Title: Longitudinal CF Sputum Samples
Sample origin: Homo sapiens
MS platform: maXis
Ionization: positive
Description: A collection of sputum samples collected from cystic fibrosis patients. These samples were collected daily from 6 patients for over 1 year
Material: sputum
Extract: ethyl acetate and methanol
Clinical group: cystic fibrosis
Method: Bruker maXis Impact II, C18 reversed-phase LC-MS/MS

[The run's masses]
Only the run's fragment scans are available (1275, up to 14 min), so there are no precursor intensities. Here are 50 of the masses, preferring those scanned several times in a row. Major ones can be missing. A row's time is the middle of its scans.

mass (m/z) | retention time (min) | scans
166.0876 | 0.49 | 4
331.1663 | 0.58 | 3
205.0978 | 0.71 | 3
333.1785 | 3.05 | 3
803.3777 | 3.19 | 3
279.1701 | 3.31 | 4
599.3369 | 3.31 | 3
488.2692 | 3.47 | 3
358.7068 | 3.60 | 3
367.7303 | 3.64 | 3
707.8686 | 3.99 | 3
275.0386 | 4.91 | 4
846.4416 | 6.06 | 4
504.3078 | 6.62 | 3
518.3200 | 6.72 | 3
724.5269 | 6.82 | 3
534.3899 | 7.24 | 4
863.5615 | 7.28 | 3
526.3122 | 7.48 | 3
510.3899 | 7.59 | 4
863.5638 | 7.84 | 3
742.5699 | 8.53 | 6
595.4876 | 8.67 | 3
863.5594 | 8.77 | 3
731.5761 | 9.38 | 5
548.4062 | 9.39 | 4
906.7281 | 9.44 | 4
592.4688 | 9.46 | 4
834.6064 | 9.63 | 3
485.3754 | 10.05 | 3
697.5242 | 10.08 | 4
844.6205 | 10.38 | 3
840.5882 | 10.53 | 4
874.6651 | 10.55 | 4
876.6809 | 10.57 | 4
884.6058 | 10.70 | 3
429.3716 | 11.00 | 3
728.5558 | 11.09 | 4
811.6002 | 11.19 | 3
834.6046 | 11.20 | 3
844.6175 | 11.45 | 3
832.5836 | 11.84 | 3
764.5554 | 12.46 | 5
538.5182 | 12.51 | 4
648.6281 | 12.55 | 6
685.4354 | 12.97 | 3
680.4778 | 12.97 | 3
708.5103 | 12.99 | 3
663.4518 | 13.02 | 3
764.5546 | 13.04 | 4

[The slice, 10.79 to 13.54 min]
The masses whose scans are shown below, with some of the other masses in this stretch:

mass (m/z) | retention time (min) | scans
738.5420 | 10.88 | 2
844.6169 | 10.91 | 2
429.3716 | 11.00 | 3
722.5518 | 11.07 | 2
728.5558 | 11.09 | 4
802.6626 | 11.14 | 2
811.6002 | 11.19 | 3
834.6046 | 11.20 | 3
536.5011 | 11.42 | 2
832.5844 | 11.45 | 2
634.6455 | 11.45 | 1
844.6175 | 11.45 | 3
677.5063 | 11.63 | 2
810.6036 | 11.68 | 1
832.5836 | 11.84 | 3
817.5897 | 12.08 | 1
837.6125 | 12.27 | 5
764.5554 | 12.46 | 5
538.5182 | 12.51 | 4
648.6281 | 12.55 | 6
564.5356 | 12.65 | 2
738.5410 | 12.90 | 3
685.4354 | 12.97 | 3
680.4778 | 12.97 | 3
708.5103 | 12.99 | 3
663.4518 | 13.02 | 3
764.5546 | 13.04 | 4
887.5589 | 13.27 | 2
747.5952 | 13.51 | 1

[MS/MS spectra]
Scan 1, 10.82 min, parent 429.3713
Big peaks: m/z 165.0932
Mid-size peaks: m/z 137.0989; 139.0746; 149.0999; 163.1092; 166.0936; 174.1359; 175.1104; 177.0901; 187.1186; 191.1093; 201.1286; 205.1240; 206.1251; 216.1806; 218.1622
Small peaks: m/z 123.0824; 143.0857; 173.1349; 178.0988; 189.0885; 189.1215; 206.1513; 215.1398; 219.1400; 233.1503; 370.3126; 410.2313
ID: Ion formula C29H49O2+; adduct and structure open. Much of the strong signal is not assigned to this ion.

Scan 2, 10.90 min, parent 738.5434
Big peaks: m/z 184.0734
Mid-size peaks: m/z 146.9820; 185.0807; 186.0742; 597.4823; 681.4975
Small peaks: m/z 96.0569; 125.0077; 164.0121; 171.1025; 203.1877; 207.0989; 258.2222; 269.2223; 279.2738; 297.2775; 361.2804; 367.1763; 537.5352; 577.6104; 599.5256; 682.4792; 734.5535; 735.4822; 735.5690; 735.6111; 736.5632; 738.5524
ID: C42H77NO7P+; most likely C42H76NO7P as [M+H]+. No structure assigned. (p = 0.81).
Annotated peaks: 164.0121: C4H7NO4P+; 171.1025: C9H15O3+; 184.0734: C5H15NO4P+; 185.0807: C9H13O4+; 682.4792: C38H69NO7P+ (C4H8 lost); 738.5524: C42H77NO7P+ precursor

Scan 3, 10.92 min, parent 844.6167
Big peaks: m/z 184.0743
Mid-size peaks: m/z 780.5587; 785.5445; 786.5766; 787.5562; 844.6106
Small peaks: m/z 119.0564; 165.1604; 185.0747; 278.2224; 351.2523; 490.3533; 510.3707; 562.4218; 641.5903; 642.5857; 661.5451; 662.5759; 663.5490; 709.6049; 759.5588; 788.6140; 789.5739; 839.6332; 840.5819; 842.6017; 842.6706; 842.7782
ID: Tentatively the lipid PC O-42:8 (C50H86NO7P, [M+H]+). A better scan would help confirm this. (p = 0.59).
Annotated peaks: 184.0743: C5H15NO4P+; 351.2523: C21H35O4+; 510.3707: C29H53NO4P+; 562.4218: C30H61NO6P+; 641.5903: C43H77O3+; 642.5857: C42H76NO3+; 785.5445: C47H78O7P+ (C3H9N lost); 786.5766: C47H81NO6P+ (C3H6O lost); 787.5562: C46H78NO7P+•

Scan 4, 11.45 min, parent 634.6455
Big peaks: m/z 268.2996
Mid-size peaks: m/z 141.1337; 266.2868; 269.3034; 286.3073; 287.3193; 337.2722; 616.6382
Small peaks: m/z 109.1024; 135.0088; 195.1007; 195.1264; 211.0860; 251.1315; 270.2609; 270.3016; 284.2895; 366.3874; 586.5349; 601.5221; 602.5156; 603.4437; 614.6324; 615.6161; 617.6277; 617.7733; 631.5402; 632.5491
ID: Ion formula C42H84NO2+; adduct and structure open. (p = 0.93).
Annotated peaks: 109.1024: C8H13+; 266.2868: C18H36N+; 268.2996: C18H38N+; 616.6382: C42H82NO+ (H2O lost); 617.6277: C42H81O2+ (NH3 lost)

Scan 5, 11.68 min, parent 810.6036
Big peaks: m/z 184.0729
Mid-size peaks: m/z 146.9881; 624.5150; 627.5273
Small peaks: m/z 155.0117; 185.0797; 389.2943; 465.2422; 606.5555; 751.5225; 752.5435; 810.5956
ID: [M+H]+ of PC 38:4, C46H84NO8P. (p = 0.94).
Annotated peaks: 155.0117: C3H8O5P+; 184.0729: C5H15NO4P+; 606.5555: C35H77NO4P+; 624.5150: C37H71NO4P+; 810.5956: C46H85NO8P+ precursor

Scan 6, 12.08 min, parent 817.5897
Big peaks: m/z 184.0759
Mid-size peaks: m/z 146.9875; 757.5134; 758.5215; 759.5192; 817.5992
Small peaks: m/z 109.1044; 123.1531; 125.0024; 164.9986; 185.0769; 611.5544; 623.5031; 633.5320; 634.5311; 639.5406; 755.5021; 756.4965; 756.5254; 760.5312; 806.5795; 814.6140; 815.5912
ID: Tentatively the lipid PC O-40:8 (C48H82NO7P, [M+H]+). The selected precursor is its M+1 isotope peak. (p = 0.64)

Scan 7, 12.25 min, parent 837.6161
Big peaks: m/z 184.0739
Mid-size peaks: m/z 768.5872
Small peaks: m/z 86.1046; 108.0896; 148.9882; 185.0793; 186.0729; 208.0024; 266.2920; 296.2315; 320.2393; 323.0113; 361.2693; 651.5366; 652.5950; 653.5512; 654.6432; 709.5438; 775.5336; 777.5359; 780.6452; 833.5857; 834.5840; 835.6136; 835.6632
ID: Ion formula probably C47H86N2O8P+.
Annotated peaks: 184.0739: C5H15NO4P+; 768.5872: C44H83NO7P+ (C3H3NO lost)

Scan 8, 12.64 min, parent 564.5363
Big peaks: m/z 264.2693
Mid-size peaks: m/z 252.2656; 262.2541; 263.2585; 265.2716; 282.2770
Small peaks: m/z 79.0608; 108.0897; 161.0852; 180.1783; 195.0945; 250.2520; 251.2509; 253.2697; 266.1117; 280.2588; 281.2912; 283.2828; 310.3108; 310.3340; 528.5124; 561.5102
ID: Level 3: Cer 36:2;O2 | C36H69NO3 | [M+H]+. Sum composition; the individual chains are not resolved.
Annotated peaks: 250.2520: C17H32N+; 262.2541: C18H32N+; 264.2693: C18H34N+

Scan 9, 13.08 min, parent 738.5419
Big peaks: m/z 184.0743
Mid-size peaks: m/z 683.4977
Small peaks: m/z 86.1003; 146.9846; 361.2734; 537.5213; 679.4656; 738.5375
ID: C42H77NO7P+; most likely C42H76NO7P as [M+H]+. No structure assigned. (p = 0.91).
Annotated peaks: 146.9846: C4H4O4P+; 184.0743: C5H15NO4P+; 361.2734: C23H37O3+; 683.4977: C39H72O7P+ (C3H5N lost); 738.5375: C42H77NO7P+ precursor

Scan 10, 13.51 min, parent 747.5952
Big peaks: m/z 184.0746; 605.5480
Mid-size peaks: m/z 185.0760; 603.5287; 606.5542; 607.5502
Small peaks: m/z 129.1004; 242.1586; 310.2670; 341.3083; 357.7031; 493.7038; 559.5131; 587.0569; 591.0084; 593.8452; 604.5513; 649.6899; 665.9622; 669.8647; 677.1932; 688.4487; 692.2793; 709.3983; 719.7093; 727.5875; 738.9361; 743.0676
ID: Ion formula probably C41H84N2O7P+. A better scan would help confirm this. (p = 0.87).
Annotated peaks: 184.0746: C5H15NO4P+

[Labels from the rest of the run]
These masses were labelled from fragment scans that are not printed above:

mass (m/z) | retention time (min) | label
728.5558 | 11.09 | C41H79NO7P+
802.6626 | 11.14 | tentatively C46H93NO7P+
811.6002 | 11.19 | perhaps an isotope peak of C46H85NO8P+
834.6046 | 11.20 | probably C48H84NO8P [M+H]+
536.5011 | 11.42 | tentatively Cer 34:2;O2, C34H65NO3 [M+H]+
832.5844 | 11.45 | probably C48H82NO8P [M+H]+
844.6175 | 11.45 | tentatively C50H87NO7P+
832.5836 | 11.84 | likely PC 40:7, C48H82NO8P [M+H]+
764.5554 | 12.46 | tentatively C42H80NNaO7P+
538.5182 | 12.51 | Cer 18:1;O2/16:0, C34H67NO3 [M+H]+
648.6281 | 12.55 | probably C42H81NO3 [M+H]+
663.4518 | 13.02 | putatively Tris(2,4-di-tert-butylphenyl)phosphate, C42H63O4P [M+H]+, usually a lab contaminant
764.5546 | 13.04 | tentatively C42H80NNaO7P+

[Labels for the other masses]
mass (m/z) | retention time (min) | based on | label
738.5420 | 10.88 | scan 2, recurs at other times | probably C42H76NO7P [M+H]+ (perhaps background, or a peak's tail)
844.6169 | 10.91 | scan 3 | tentatively PC O-42:8, C50H86NO7P [M+H]+
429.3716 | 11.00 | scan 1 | probably C29H49O2+ (the spectrum may be mixed)
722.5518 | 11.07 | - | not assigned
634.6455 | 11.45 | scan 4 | C42H84NO2+
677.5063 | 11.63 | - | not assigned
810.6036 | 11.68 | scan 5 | PC 38:4, C46H84NO8P [M+H]+
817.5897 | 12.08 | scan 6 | perhaps an isotope peak of C48H83NO7P+
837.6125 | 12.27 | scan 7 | tentatively C47H86N2O8P+
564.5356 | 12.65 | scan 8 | Cer 36:2;O2, C36H69NO3 [M+H]+
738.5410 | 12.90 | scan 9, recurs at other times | probably C42H76NO7P [M+H]+ (perhaps background, or a peak's tail)
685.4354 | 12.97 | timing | probably [M+Na]+ of the molecule that gives 663.4518 (putatively Tris(2,4-di-tert-butylphenyl)phosphate), usually a lab contaminant
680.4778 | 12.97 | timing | probably [M+NH4]+ of the molecule that gives 663.4518 (putatively Tris(2,4-di-tert-butylphenyl)phosphate), usually a lab contaminant
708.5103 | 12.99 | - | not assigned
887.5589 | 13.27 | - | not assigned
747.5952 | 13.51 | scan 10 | tentatively C41H84N2O7P+

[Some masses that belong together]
- At 13.02 min, 3 masses probably come from one molecule, putatively Tris(2,4-di-tert-butylphenyl)phosphate (C42H63O4P), usually a lab contaminant: 663.4518 [M+H]+, 685.4354 [M+Na]+ and 680.4778 [M+NH4]+.